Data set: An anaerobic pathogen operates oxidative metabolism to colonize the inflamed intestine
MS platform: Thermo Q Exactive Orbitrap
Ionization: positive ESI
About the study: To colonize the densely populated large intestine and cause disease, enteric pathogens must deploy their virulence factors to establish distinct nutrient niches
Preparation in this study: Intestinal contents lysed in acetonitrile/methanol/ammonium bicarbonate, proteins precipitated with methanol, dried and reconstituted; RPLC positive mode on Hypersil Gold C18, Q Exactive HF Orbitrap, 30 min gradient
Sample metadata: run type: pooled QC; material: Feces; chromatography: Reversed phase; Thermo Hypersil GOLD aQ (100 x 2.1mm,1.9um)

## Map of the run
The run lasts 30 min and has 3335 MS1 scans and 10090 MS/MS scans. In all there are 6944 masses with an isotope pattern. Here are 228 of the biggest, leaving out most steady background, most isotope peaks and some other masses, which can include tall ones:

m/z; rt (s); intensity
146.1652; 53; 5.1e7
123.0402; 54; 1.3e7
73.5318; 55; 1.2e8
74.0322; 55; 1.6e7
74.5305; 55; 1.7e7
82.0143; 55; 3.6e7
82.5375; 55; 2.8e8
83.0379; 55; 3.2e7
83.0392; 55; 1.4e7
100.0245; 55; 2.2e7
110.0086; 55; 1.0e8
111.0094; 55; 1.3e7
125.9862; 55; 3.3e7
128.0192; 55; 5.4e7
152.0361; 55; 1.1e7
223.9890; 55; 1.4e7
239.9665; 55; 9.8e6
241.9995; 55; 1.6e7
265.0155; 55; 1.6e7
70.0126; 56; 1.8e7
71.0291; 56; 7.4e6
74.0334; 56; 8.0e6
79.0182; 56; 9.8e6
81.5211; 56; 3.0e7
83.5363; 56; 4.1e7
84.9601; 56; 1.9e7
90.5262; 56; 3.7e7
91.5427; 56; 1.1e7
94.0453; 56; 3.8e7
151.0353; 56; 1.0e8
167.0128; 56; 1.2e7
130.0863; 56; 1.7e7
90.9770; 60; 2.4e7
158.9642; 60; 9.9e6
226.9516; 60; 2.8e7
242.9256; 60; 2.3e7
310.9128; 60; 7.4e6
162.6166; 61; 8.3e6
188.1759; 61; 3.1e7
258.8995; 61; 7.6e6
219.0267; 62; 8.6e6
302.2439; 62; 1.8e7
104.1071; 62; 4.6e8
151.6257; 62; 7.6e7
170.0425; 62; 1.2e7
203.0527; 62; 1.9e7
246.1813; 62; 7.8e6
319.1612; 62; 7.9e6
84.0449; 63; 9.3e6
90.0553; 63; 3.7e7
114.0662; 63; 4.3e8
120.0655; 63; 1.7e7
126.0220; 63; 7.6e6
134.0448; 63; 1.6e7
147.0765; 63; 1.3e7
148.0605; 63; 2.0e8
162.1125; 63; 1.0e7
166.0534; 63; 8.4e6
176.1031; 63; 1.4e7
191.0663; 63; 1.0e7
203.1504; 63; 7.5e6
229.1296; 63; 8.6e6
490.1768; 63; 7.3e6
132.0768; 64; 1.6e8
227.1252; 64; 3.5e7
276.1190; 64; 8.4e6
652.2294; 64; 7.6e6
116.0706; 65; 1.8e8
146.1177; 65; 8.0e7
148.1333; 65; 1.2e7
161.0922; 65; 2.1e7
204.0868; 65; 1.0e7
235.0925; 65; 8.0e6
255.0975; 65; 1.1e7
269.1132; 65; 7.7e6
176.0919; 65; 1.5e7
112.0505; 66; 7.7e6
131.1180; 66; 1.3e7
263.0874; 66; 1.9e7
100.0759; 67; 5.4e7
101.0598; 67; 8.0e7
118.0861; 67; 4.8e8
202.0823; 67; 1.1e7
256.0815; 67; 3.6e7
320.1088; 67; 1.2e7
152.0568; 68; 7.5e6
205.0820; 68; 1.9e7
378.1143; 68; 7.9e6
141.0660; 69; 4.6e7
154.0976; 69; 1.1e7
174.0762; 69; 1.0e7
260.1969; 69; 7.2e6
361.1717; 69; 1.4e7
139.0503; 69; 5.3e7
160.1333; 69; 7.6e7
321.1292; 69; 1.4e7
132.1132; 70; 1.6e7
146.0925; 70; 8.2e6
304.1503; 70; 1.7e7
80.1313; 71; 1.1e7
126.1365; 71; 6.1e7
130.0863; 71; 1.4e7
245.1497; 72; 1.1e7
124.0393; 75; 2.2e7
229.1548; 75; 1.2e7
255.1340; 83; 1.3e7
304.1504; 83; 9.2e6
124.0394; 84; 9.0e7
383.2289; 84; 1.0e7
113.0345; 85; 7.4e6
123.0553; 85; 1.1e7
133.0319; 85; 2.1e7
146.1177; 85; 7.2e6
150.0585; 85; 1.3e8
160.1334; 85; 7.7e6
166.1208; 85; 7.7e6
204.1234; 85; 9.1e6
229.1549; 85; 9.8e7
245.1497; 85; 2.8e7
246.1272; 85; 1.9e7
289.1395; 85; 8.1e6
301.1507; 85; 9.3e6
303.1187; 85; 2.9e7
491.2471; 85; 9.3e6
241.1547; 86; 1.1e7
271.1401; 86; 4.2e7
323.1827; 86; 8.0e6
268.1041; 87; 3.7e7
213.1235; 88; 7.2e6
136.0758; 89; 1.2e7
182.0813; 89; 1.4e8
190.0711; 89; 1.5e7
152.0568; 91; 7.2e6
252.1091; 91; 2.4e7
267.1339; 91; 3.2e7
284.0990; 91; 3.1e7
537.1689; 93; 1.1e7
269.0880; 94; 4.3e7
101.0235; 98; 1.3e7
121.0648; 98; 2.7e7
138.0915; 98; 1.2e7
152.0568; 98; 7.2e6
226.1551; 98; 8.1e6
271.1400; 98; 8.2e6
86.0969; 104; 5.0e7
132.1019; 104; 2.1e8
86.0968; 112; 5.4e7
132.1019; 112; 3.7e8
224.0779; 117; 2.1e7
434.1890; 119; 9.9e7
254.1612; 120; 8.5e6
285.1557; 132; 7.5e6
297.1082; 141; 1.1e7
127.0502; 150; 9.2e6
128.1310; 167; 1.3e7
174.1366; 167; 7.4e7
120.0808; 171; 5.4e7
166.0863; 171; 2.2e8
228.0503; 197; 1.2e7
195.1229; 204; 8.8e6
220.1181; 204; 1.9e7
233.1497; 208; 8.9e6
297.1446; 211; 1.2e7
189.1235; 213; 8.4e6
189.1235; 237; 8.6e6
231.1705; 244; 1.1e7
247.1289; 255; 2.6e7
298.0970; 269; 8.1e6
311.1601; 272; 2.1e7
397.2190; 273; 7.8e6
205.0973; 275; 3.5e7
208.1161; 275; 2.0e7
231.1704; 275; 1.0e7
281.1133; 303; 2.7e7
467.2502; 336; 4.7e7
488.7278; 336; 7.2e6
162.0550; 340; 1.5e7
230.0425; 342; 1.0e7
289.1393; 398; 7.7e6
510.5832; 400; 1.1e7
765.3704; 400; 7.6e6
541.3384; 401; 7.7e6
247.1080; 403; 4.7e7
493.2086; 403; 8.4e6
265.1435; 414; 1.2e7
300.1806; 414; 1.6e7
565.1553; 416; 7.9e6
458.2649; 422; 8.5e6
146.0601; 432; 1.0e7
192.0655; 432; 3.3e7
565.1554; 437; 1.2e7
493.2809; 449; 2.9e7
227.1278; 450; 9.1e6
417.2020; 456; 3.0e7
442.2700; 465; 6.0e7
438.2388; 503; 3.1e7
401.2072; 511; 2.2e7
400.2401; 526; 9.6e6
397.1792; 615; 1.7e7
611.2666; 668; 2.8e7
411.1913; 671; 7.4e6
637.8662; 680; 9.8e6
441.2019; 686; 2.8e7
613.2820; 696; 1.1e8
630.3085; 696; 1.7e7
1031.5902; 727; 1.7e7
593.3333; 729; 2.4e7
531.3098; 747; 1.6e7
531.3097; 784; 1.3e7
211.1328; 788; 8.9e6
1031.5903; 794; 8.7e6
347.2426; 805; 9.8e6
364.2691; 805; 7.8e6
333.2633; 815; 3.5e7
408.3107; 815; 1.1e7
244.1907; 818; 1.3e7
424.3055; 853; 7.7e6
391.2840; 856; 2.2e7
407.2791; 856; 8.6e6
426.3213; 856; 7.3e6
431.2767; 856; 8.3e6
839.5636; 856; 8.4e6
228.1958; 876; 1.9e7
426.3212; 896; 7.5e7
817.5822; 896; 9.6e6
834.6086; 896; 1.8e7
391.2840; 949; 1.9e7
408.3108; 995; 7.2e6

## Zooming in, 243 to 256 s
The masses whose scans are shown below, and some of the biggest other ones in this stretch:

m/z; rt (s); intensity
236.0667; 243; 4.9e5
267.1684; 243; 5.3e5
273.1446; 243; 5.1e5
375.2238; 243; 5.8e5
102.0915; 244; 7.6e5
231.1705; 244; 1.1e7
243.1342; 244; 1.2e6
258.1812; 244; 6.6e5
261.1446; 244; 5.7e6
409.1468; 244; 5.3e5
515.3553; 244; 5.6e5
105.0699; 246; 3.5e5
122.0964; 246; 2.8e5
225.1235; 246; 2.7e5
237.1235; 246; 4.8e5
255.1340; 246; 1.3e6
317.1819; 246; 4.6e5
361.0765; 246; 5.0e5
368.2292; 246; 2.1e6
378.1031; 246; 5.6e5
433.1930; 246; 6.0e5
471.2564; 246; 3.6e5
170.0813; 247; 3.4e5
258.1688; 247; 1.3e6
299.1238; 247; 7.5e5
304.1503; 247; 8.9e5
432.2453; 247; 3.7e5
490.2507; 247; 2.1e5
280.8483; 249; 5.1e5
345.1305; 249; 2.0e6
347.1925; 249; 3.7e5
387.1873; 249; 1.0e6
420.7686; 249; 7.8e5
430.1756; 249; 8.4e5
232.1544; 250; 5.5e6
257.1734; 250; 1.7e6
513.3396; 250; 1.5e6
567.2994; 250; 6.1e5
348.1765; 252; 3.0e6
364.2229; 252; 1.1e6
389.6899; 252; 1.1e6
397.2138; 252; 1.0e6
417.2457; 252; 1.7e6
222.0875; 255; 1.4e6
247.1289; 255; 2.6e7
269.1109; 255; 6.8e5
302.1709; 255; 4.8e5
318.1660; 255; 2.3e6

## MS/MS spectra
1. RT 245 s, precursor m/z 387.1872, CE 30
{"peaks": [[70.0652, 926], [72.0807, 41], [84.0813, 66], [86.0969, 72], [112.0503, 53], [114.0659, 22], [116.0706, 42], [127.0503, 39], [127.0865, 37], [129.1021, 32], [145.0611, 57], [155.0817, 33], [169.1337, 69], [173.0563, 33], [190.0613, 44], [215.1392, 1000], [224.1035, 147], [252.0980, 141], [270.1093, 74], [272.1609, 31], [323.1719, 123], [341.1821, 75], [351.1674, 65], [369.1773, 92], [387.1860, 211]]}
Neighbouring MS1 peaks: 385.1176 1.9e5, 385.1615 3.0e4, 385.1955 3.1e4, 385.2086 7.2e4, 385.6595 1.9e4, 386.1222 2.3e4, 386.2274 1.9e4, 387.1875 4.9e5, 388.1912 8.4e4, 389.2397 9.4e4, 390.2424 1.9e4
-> Ion C16H27N4O7+, likely [M+H]+ of C16H26N4O7; structure open. Class: Polypeptides.
Chance of each structure for C16H26N4O7 [M+H]+: CC(C)C(NC(=O)C1CCCN1C(=O)CNC(=O)C(N)CC(=O)O)C(=O)O (in silico): 19%; not listed: 81%
Fragment ions: 70.0652 = C4H8N+; 72.0807 = C4H10N+; 84.0813 = C5H10N+; 86.0969 = C5H12N+; 112.0503 = C4H6N3O+; 116.0706 = C5H10NO2+; 145.0611 = C5H9N2O3+; 169.1337 = C9H17N2O+; 190.0613 = C9H8N3O2+; 215.1392 = C10H19N2O3+; 224.1035 = C10H14N3O3+; 252.0980 = C11H14N3O4+; 270.1093 = C11H16N3O5+; 323.1719 = C15H23N4O4+; 341.1821 = C15H25N4O5+; 351.1674 = C16H23N4O5+; 369.1773 = C16H25N4O6+; 387.1860 = precursor

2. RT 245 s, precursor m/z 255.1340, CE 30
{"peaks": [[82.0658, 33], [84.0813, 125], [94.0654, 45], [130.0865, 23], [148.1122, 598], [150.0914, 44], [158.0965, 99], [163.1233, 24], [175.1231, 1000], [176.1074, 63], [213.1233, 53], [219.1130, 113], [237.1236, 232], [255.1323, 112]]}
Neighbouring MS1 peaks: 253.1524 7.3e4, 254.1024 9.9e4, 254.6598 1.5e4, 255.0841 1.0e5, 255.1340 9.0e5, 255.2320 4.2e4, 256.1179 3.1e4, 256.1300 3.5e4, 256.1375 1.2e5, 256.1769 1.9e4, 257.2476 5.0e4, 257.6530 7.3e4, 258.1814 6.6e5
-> Ion formula C12H19N2O4+; adduct and structure open. Class: Carboxylic acids and derivatives. May be an in-source fragment.
Fragment ions: 84.0813 = C5H10N+; 94.0654 = C6H8N+; 148.1122 = C10H14N+; 150.0914 = C9H12NO+; 158.0965 = C11H12N+; 175.1231 = C11H15N2+; 176.1074 = C11H14NO+; 213.1233 = C10H17N2O3+; 219.1130 = C12H15N2O2+; 237.1236 = C12H17N2O3+; 255.1323 = precursor

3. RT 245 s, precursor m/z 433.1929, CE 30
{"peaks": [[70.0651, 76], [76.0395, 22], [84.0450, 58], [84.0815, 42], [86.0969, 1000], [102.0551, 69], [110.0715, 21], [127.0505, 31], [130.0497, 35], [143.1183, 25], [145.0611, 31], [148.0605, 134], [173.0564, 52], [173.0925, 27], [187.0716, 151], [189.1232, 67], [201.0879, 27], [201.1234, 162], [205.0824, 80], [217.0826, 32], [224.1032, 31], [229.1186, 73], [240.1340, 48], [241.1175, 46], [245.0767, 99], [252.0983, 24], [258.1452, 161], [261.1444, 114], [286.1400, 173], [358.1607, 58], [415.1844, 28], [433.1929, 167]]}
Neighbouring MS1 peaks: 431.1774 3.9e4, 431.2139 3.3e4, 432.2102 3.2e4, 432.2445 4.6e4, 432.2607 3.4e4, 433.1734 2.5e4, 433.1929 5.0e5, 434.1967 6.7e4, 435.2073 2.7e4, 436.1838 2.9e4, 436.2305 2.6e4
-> Ion C17H29N4O9+, likely [M+H]+ of C17H28N4O9; structure open. Class: Polypeptides.
Fragment ions: 70.0651 = C4H8N+; 84.0450 = C4H6NO+; 84.0815 = C5H10N+; 86.0969 = C5H12N+; 102.0551 = C4H8NO2+; 148.0605 = C5H10NO4+; 173.0564 = C6H9N2O4+; 187.0716 = C7H11N2O4+; 189.1232 = C8H17N2O3+; 201.1234 = C9H17N2O3+; 205.0824 = C7H13N2O5+; 229.1186 = C10H17N2O4+; 240.1340 = C11H18N3O3+; 241.1175 = C11H17N2O4+; 245.0767 = C9H13N2O6+; 258.1452 = C11H20N3O4+; 261.1444 = C11H21N2O5+; 286.1400 = C12H20N3O5+; 358.1607 = C15H24N3O7+; 433.1929 = precursor

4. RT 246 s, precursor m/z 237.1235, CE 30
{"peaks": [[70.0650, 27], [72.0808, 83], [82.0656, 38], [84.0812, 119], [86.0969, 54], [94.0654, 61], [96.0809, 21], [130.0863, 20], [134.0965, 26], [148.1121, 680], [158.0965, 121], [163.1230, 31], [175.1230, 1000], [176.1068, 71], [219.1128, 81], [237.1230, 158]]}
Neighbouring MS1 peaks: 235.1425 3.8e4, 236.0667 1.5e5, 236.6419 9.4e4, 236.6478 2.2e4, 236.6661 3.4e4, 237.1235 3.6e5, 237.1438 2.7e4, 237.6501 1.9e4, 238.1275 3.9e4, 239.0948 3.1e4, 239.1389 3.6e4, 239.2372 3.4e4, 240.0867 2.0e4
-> Elutes with scan 2, which has this ion among its fragments, so it may be a piece formed before the scan. From this scan alone: Ion formula C12H17N2O3+; adduct and structure open.
Fragment ions: 72.0808 = C4H10N+; 84.0812 = C5H10N+; 86.0969 = C5H12N+; 94.0654 = C6H8N+; 148.1121 = C10H14N+; 158.0965 = C11H12N+; 175.1230 = C11H15N2+; 176.1068 = C11H14NO+; 219.1128 = C12H15N2O2+; 237.1230 = precursor

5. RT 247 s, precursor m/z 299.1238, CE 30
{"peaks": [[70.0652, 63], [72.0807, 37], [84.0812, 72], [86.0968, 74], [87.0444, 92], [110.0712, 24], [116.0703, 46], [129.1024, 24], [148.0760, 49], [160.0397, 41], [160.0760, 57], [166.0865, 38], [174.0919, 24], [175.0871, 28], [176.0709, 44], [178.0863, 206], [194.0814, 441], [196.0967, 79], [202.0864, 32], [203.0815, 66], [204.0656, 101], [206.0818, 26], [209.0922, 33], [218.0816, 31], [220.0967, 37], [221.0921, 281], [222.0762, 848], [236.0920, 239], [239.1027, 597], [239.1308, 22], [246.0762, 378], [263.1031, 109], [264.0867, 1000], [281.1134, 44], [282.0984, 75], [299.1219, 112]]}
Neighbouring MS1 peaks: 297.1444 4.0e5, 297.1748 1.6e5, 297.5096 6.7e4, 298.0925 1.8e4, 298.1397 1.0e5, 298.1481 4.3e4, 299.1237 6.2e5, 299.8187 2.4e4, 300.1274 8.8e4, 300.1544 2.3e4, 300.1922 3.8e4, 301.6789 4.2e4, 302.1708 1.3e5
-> Ion formula C13H19N2O6+; adduct and structure open.
Fragment ions: 70.0652 = C4H8N+; 84.0812 = C5H10N+; 86.0968 = C5H12N+; 87.0444 = C4H7O2+; 116.0703 = C5H10NO2+; 148.0760 = C9H10NO+; 160.0397 = C9H6NO2+; 160.0760 = C10H10NO+; 176.0709 = C10H10NO2+; 178.0863 = C10H12NO2+; 194.0814 = C10H12NO3+; 196.0967 = C10H14NO3+; 203.0815 = C11H11N2O2+; 204.0656 = C11H10NO3+; 221.0921 = C11H13N2O3+; 222.0762 = C11H12NO4+; 236.0920 = C12H14NO4+; 239.1027 = C11H15N2O4+; 246.0762 = C13H12NO4+; 263.1031 = C13H15N2O4+; 264.0867 = C13H14NO5+; 281.1134 = C13H17N2O5+; 282.0984 = C13H16NO6+; 299.1219 = precursor

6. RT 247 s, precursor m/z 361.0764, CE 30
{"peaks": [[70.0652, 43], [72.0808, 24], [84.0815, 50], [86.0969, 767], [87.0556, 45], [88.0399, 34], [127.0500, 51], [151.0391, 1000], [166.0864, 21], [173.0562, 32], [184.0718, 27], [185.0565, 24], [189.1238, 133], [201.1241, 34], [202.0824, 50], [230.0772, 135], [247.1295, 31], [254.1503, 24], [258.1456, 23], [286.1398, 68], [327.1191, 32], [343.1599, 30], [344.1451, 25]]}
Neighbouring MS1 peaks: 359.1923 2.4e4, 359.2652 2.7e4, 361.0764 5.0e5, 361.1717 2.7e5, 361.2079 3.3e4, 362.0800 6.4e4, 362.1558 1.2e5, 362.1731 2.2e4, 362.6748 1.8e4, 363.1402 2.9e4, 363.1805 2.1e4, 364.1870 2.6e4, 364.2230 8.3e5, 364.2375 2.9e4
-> Low-mass fragments fit 127.0500 C5H7N2O2+, 86.0969 C5H12N+.

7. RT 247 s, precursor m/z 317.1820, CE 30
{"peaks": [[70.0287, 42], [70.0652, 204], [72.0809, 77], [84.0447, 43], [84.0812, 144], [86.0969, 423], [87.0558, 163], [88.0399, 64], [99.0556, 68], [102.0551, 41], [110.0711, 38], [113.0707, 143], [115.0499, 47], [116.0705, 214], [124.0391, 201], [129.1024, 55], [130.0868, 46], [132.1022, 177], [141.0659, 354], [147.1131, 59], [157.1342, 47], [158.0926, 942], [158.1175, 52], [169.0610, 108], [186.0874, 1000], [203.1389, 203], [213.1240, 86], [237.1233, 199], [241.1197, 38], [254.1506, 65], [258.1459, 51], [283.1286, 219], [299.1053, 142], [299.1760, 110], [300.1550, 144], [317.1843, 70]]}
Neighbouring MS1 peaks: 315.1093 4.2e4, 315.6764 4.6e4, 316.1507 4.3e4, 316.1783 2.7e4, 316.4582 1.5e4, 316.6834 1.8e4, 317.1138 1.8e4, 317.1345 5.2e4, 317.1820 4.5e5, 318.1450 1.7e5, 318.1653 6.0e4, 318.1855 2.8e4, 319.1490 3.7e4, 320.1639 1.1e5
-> Ion C13H25N4O5+, likely [M+H]+ of C13H24N4O5; structure open. Class: Polypeptides.
Chance of each structure for C13H24N4O5 [M+H]+: Asn-Ala-Ile, CCC(C)C(NC(=O)C(C)NC(=O)C(N)CC(N)=O)C(=O)O: 11%; Asn-Ala-Leu, CC(C)CC(NC(=O)C(C)NC(=O)C(N)CC(N)=O)C(=O)O: 11%; not listed: 78%
Fragment ions: 70.0287 = C3H4NO+; 70.0652 = C4H8N+; 72.0809 = C4H10N+; 84.0447 = C4H6NO+; 84.0812 = C5H10N+; 86.0969 = C5H12N+; 87.0558 = C3H7N2O+; 88.0399 = C3H6NO2+; 99.0556 = C4H7N2O+; 102.0551 = C4H8NO2+; 113.0707 = C5H9N2O+; 115.0499 = C4H7N2O2+; 116.0705 = C5H10NO2+; 124.0391 = C6H6NO2+; 129.1024 = C6H13N2O+; 130.0868 = C6H12NO2+; 132.1022 = C6H14NO2+; 141.0659 = C6H9N2O2+; 147.1131 = C6H15N2O2+; 157.1342 = C8H17N2O+; 158.0926 = C6H12N3O2+; 158.1175 = C8H16NO2+; 169.0610 = C7H9N2O3+; 186.0874 = C7H12N3O3+; 203.1389 = C9H19N2O3+; 213.1240 = C10H17N2O3+; 237.1233 = C12H17N2O3+; 254.1506 = C12H20N3O3+; 258.1459 = C11H20N3O4+; 300.1550 = C13H22N3O5+; 317.1843 = precursor

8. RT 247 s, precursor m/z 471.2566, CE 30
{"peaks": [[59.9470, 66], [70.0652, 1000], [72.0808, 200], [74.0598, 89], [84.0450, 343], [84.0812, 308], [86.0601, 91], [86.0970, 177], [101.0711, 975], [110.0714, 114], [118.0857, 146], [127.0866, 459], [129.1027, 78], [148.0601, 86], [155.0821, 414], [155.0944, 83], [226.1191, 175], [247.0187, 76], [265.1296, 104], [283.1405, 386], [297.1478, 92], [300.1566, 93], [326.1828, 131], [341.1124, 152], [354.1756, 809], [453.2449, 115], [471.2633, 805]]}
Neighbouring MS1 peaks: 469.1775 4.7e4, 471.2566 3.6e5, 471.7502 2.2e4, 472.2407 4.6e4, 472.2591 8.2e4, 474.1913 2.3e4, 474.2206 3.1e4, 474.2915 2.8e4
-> Low-mass fragments fit 155.0821 C7H11N2O2+, 129.1027 C6H13N2O+, 127.0866 C6H11N2O+, 110.0714 C5H8N3+, 101.0711 C4H9N2O+, 86.0970 C5H12N+, 86.0601 C4H8NO+, 84.0812 C5H10N+, 84.0450 C4H6NO+, 74.0598 C3H8NO+, 72.0808 C4H10N+, 70.0652 C4H8N+.

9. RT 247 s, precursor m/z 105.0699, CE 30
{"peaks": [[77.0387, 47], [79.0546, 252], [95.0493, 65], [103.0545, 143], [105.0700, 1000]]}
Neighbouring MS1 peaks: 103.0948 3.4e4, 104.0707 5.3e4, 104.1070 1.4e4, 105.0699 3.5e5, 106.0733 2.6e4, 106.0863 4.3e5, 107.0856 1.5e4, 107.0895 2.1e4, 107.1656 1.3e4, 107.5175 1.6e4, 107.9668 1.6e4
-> Ion formula C8H9+; adduct and structure open. May be an in-source fragment.
Fragment ions: 77.0387 = C6H5+; 79.0546 = C6H7+; 105.0700 = precursor

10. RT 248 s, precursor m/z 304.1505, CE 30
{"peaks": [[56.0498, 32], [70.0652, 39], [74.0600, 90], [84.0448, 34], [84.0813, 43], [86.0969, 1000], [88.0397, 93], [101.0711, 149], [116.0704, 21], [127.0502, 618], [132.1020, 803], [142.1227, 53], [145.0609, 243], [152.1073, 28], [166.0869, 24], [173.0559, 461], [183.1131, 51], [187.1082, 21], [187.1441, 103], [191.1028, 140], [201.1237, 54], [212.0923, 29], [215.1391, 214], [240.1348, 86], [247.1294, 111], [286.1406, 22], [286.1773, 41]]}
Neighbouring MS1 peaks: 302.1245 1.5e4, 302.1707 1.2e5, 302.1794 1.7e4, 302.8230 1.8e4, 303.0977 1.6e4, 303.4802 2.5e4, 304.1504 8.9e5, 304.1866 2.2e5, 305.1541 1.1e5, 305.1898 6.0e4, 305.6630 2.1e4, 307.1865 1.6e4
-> Ion C12H22N3O6+, likely [M+H]+ of C12H21N3O6; structure open.
Chance of each structure for C12H21N3O6 [M+H]+: Gly-Asp-Leu, CC(C)CC(NC(=O)C(CC(=O)O)NC(=O)CN)C(=O)O: 11%; Gly-Asp-Ile, CCC(C)C(NC(=O)C(CC(=O)O)NC(=O)CN)C(=O)O: 11%; not listed: 78%
Fragment ions: 74.0600 = C3H8NO+; 84.0813 = C5H10N+; 86.0969 = C5H12N+; 88.0397 = C3H6NO2+; 101.0711 = C4H9N2O+; 127.0502 = C5H7N2O2+; 132.1020 = C6H14NO2+; 142.1227 = C8H16NO+; 145.0609 = C5H9N2O3+; 173.0559 = C6H9N2O4+; 183.1131 = C9H15N2O2+; 187.1441 = C9H19N2O2+; 191.1028 = C7H15N2O4+; 201.1237 = C9H17N2O3+; 215.1391 = C10H19N2O3+; 240.1348 = C11H18N3O3+; 247.1294 = C10H19N2O5+

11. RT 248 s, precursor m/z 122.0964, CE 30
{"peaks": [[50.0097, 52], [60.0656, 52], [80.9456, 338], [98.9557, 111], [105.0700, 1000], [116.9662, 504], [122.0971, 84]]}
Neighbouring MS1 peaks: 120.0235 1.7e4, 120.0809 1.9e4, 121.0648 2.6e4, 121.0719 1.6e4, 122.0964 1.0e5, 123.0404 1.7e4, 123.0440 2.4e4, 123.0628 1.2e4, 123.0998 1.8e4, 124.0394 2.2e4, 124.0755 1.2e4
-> Ion formula C8H12N+; adduct and structure open.
Fragment ions: 105.0700 = C8H9+; 122.0971 = precursor

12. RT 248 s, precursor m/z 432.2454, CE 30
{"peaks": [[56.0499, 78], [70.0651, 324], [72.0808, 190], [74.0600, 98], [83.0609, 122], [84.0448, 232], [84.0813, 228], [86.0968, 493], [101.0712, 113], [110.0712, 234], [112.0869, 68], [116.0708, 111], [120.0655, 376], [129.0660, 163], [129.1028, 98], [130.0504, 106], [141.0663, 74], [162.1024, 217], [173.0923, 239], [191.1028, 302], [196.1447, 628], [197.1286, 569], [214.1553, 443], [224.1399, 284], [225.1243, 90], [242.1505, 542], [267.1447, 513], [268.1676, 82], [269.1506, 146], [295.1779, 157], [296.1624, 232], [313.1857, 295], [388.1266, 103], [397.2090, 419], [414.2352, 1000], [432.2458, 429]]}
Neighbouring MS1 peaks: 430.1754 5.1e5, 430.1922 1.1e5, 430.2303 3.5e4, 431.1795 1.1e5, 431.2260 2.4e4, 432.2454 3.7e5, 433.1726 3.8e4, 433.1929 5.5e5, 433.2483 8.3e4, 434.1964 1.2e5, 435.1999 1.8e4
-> Ion C18H34N5O7+, likely [M+H]+ of C18H33N5O7; structure open.
Chance of each structure for C18H33N5O7 [M+H]+: CC(C)CC(NC(=O)C(N)CCC(N)=O)C(=O)NC(C)C(=O)NC(C(=O)O)C(C)O (in silico): 13%; CCC(C)C(NC(=O)C(N)CCC(N)=O)C(=O)NC(C)C(=O)NC(C(=O)O)C(C)O (in silico): 4%; not listed: 83%
Fragment ions: 56.0499 = C3H6N+; 70.0651 = C4H8N+; 72.0808 = C4H10N+; 74.0600 = C3H8NO+; 83.0609 = C4H7N2+; 84.0448 = C4H6NO+; 84.0813 = C5H10N+; 86.0968 = C5H12N+; 101.0712 = C4H9N2O+; 110.0712 = C5H8N3+; 112.0869 = C5H10N3+; 116.0708 = C5H10NO2+; 120.0655 = C4H10NO3+; 129.0660 = C5H9N2O2+; 129.1028 = C6H13N2O+; 130.0504 = C5H8NO3+; 141.0663 = C6H9N2O2+; 162.1024 = C9H12N3+; 173.0923 = C7H13N2O3+; 191.1028 = C7H15N2O4+; 196.1447 = C10H18N3O+; 197.1286 = C10H17N2O2+; 214.1553 = C10H20N3O2+; 224.1399 = C11H18N3O2+; 225.1243 = C11H17N2O3+; 242.1505 = C11H20N3O3+; 295.1779 = C16H25NO4+•; 397.2090 = C18H29N4O6+; 414.2352 = C18H32N5O6+; 432.2458 = precursor

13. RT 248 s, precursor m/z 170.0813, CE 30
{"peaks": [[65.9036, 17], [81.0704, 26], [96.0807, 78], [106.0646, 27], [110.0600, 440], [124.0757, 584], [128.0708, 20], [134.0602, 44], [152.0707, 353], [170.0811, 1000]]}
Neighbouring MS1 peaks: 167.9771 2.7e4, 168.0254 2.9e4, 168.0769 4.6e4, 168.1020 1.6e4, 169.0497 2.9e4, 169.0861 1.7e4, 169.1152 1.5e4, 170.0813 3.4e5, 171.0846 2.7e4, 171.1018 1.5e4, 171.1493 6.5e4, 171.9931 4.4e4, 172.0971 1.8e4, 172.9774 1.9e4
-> Ion formula C8H12NO3+; adduct and structure open.
Fragment ions: 81.0704 = C6H9+; 96.0807 = C6H10N+; 106.0646 = C7H8N+; 110.0600 = C6H8NO+; 124.0757 = C7H10NO+; 134.0602 = C8H8NO+; 152.0707 = C8H10NO2+; 170.0811 = precursor

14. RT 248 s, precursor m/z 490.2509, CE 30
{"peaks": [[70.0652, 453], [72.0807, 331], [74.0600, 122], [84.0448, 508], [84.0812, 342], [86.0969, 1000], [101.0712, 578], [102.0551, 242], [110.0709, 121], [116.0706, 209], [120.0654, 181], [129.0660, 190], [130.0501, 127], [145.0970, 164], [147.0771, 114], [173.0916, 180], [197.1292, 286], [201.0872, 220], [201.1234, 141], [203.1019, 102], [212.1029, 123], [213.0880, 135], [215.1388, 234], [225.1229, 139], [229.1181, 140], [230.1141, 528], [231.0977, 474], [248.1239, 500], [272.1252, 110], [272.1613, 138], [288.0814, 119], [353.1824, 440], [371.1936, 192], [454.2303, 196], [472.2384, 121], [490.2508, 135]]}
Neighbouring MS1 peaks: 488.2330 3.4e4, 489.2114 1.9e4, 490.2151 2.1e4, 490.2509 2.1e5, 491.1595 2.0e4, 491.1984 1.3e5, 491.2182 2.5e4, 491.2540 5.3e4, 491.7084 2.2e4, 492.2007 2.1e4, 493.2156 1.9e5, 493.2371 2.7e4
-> Ion C20H36N5O9+, likely [M+H]+ of C20H35N5O9; structure open.
Fragment ions: 70.0652 = C4H8N+; 72.0807 = C4H10N+; 74.0600 = C3H8NO+; 84.0448 = C4H6NO+; 84.0812 = C5H10N+; 86.0969 = C5H12N+; 101.0712 = C4H9N2O+; 102.0551 = C4H8NO2+; 110.0709 = C5H8N3+; 116.0706 = C5H10NO2+; 120.0654 = C4H10NO3+; 129.0660 = C5H9N2O2+; 130.0501 = C5H8NO3+; 145.0970 = C6H13N2O2+; 147.0771 = C5H11N2O3+; 173.0916 = C7H13N2O3+; 197.1292 = C10H17N2O2+; 201.0872 = C8H13N2O4+; 201.1234 = C9H17N2O3+; 203.1019 = C8H15N2O4+; 212.1029 = C9H14N3O3+; 213.0880 = C9H13N2O4+; 215.1388 = C10H19N2O3+; 225.1229 = C11H17N2O3+; 229.1181 = C10H17N2O4+; 230.1141 = C9H16N3O4+; 231.0977 = C9H15N2O5+; 248.1239 = C9H18N3O5+; 272.1252 = C11H18N3O5+; 272.1613 = C12H22N3O4+; 353.1824 = C16H25N4O5+; 371.1936 = C16H27N4O6+; 454.2303 = C20H32N5O7+; 490.2508 = precursor

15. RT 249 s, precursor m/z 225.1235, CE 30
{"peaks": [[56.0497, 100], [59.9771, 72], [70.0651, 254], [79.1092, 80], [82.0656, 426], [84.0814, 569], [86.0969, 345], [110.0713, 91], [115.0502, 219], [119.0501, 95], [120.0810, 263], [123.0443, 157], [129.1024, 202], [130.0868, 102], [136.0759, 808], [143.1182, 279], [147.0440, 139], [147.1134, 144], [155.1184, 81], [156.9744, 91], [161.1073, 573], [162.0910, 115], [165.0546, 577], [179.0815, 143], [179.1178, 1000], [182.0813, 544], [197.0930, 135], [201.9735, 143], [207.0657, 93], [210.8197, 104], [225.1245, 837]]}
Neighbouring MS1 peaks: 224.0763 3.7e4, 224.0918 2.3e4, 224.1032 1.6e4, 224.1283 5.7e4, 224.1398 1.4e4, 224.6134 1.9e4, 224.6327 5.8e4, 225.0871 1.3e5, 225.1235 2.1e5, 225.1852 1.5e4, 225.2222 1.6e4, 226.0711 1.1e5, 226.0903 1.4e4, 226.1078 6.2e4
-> Comes out with scan 14, which has this ion among its fragments, so it may be a piece broken off in the ion source. From this scan alone: Ion C11H17N2O3+, likely [M+H]+ of C11H16N2O3; structure open. The spectrum may be mixed.
Chance of each structure for C11H16N2O3 [M+H]+: NCCNC(Cc1ccc(O)cc1)C(=O)O (in silico): 13%; CC(N)NC(Cc1ccc(O)cc1)C(=O)O (in silico): 7%; not listed: 80%
Fragment ions: 56.0497 = C3H6N+; 70.0651 = C4H8N+; 82.0656 = C5H8N+; 84.0814 = C5H10N+; 86.0969 = C5H12N+; 115.0502 = C4H7N2O2+; 119.0501 = C8H7O+; 120.0810 = C8H10N+; 123.0443 = C7H7O2+; 129.1024 = C6H13N2O+; 130.0868 = C6H12NO2+; 136.0759 = C8H10NO+; 143.1182 = C7H15N2O+; 147.0440 = C9H7O2+; 155.1184 = C8H15N2O+; 161.1073 = C10H13N2+; 162.0910 = C10H12NO+; 165.0546 = C9H9O3+; 179.0815 = C9H11N2O2+; 179.1178 = C10H15N2O+; 182.0813 = C9H12NO3+; 197.0930 = C9H13N2O3+; 225.1245 = precursor

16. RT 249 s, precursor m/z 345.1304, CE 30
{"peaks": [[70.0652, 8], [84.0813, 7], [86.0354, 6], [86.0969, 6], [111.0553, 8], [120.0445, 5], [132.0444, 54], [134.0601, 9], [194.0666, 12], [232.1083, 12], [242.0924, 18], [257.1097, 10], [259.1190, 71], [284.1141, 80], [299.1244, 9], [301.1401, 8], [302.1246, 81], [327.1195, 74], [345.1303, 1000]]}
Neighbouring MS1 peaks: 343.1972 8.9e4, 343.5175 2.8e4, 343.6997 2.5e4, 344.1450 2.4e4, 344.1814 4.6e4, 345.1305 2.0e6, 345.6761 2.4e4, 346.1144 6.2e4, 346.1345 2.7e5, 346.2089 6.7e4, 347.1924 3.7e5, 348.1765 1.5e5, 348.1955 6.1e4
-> Tentative composition C15H17N6O4+.
Fragment ions: 70.0652 = C4H8N+; 84.0813 = C5H10N+; 86.0969 = C5H12N+; 111.0553 = C5H7N2O+; 120.0445 = C7H6NO+; 132.0444 = C8H6NO+; 134.0601 = C8H8NO+; 194.0666 = C7H8N5O2+; 232.1083 = C12H14N3O2+; 242.0924 = C13H12N3O2+; 259.1190 = C13H15N4O2+; 284.1141 = C14H14N5O2+; 299.1244 = C14H15N6O2+; 301.1401 = C14H17N6O2+; 302.1246 = C14H16N5O3+; 327.1195 = C15H15N6O3+; 345.1303 = precursor

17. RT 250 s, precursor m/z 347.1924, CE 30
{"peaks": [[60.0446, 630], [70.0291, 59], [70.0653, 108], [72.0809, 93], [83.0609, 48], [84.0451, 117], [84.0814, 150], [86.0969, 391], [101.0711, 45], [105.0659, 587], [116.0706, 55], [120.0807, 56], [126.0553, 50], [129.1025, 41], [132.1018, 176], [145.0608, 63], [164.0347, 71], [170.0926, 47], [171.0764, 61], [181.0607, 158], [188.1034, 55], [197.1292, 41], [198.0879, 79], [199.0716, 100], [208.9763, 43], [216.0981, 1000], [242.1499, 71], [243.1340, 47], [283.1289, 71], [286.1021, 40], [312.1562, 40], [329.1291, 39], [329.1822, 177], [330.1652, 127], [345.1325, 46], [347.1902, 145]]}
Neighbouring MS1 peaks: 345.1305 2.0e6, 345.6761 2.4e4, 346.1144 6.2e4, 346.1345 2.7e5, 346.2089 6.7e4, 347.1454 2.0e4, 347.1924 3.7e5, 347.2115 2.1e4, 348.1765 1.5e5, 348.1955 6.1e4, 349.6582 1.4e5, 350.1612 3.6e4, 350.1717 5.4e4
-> Ion C14H27N4O6+, likely [M+H]+ of C14H26N4O6; structure open. Class: Carboxylic acids and derivatives.
Fragment ions: 60.0446 = C2H6NO+; 70.0291 = C3H4NO+; 70.0653 = C4H8N+; 72.0809 = C4H10N+; 83.0609 = C4H7N2+; 84.0451 = C4H6NO+; 84.0814 = C5H10N+; 86.0969 = C5H12N+; 101.0711 = C4H9N2O+; 105.0659 = C3H9N2O2+; 116.0706 = C5H10NO2+; 120.0807 = C8H10N+; 126.0553 = C6H8NO2+; 129.1025 = C6H13N2O+; 132.1018 = C6H14NO2+; 145.0608 = C5H9N2O3+; 164.0347 = C8H6NO3+; 170.0926 = C7H12N3O2+; 171.0764 = C7H11N2O3+; 181.0607 = C8H9N2O3+; 188.1034 = C7H14N3O3+; 197.1292 = C10H17N2O2+; 198.0879 = C8H12N3O3+; 199.0716 = C8H11N2O4+; 216.0981 = C8H14N3O4+; 242.1499 = C11H20N3O3+; 243.1340 = C11H19N2O4+; 283.1289 = C13H19N2O5+; 329.1822 = C14H25N4O5+; 330.1652 = C14H24N3O6+; 347.1902 = precursor

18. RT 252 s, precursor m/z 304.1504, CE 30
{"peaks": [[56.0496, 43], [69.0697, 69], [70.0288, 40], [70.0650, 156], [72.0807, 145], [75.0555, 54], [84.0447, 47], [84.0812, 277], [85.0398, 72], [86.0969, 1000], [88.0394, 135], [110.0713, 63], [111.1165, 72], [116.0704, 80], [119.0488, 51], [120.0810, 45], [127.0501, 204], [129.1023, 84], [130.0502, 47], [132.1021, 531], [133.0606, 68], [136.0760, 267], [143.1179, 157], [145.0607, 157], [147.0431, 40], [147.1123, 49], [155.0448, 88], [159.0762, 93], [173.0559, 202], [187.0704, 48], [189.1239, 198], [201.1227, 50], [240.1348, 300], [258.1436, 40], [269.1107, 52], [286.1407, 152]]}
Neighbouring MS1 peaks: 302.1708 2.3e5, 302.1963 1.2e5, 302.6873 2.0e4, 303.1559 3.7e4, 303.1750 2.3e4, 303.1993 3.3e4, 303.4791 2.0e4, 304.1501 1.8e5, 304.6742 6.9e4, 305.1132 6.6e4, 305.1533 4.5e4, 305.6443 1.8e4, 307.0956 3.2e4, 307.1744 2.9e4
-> Ion C12H22N3O6+, likely [M+H]+ of C12H21N3O6; structure open.
Fragment ions: 56.0496 = C3H6N+; 69.0697 = C5H9+; 70.0288 = C3H4NO+; 70.0650 = C4H8N+; 72.0807 = C4H10N+; 75.0555 = C2H7N2O+; 84.0447 = C4H6NO+; 84.0812 = C5H10N+; 85.0398 = C3H5N2O+; 86.0969 = C5H12N+; 88.0394 = C3H6NO2+; 110.0713 = C5H8N3+; 111.1165 = C8H15+; 116.0704 = C5H10NO2+; 119.0488 = C8H7O+; 120.0810 = C8H10N+; 127.0501 = C5H7N2O2+; 129.1023 = C6H13N2O+; 130.0502 = C5H8NO3+; 132.1021 = C6H14NO2+; 133.0606 = C4H9N2O3+; 136.0760 = C8H10NO+; 143.1179 = C7H15N2O+; 145.0607 = C5H9N2O3+; 147.1123 = C6H15N2O2+; 155.0448 = C6H7N2O3+; 159.0762 = C6H11N2O3+; 173.0559 = C6H9N2O4+; 189.1239 = C8H17N2O3+; 201.1227 = C9H17N2O3+; 240.1348 = C11H18N3O3+; 286.1407 = C12H20N3O5+

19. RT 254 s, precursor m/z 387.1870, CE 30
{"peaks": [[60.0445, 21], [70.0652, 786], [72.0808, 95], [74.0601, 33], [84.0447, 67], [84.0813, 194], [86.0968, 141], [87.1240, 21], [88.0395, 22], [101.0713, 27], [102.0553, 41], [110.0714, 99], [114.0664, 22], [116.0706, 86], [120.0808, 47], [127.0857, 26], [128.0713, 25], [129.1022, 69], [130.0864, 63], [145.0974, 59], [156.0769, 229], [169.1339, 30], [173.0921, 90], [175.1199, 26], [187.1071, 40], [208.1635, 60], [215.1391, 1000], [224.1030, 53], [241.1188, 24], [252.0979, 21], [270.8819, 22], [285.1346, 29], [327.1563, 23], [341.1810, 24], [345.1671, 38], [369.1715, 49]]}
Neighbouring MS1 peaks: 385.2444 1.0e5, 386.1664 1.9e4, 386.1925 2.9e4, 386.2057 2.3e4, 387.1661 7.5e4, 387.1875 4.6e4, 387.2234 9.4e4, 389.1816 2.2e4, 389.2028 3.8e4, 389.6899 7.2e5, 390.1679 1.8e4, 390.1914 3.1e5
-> Ion C16H27N4O7+, likely [M+H]+ of C16H26N4O7; structure open. Class: Polypeptides.
Chance of each structure for C16H26N4O7 [M+H]+: CC(C)C(NC(=O)C1CCCN1C(=O)CNC(=O)C(N)CC(=O)O)C(=O)O (in silico): 19%; not listed: 81%
Fragment ions: 70.0652 = C4H8N+; 72.0808 = C4H10N+; 84.0447 = C4H6NO+; 84.0813 = C5H10N+; 86.0968 = C5H12N+; 102.0553 = C4H8NO2+; 110.0714 = C5H8N3+; 116.0706 = C5H10NO2+; 120.0808 = C8H10N+; 129.1022 = C6H13N2O+; 130.0864 = C6H12NO2+; 145.0974 = C6H13N2O2+; 156.0769 = C6H10N3O2+; 173.0921 = C7H13N2O3+; 187.1071 = C8H15N2O3+; 215.1391 = C10H19N2O3+; 224.1030 = C10H14N3O3+

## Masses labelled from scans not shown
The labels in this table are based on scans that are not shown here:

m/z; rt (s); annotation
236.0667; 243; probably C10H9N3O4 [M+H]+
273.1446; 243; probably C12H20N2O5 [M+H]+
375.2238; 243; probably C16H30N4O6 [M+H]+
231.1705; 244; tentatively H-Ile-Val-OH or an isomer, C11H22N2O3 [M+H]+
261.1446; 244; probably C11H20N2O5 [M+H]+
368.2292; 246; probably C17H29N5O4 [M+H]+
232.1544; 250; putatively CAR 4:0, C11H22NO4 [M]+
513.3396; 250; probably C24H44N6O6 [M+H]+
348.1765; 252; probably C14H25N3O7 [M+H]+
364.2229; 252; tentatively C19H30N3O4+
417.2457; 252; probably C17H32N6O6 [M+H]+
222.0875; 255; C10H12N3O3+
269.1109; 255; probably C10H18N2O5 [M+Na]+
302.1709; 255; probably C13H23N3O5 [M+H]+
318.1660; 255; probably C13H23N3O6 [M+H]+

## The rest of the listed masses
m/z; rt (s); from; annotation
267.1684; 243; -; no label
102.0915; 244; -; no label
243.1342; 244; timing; probably [M+H-H2O]+ of the molecule that gives 261.1446 (C11H20N2O5)
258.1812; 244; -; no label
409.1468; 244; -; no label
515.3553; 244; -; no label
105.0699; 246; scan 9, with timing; C8H9+, probably an in-source fragment of the molecule that gives 122.0964 (C8H12N+)
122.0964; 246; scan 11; C8H12N+
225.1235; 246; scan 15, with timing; C11H17N2O3+, probably an in-source fragment of the molecule that gives 490.2507 (C20H35N5O9)
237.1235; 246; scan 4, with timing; C12H17N2O3+, probably an in-source fragment of the molecule that gives 255.1340 (C12H19N2O4+)
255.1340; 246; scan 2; C12H19N2O4+
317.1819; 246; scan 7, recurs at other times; probably C13H24N4O5 [M+H]+ (perhaps background, or a peak's tail)
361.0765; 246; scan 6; no label
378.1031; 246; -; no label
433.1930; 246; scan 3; probably C17H28N4O9 [M+H]+
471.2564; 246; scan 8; no label
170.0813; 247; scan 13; C8H12NO3+
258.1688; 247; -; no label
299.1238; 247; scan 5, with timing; C13H19N2O6+, probably an in-source fragment of the molecule that gives 345.1305 (tentatively C15H17N6O4+)
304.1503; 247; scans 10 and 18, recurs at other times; probably C12H21N3O6 [M+H]+ (perhaps background, or a peak's tail)
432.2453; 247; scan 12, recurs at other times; probably C18H33N5O7 [M+H]+ (perhaps background, or a peak's tail)
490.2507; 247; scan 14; probably C20H35N5O9 [M+H]+
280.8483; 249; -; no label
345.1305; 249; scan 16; tentatively C15H17N6O4+
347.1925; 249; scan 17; probably C14H26N4O6 [M+H]+
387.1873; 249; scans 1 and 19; probably C16H26N4O7 [M+H]+
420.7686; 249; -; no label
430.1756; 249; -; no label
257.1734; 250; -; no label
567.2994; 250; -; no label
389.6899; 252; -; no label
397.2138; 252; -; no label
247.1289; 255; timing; probably [M+H]+ of the molecule that gives 269.1109 (C10H18N2O5)

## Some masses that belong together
- At 244 s, 2 masses probably come from one molecule, C11H20N2O5: 261.1446 [M+H]+ and 243.1342 [M+H-H2O]+.
- At 247 s, 2 masses probably come from one molecule, C20H35N5O9: 490.2507 [M+H]+ and 225.1235 fragment.
- At 255 s, 2 masses probably come from one molecule, C10H18N2O5: 269.1109 [M+Na]+ and 247.1289 [M+H]+.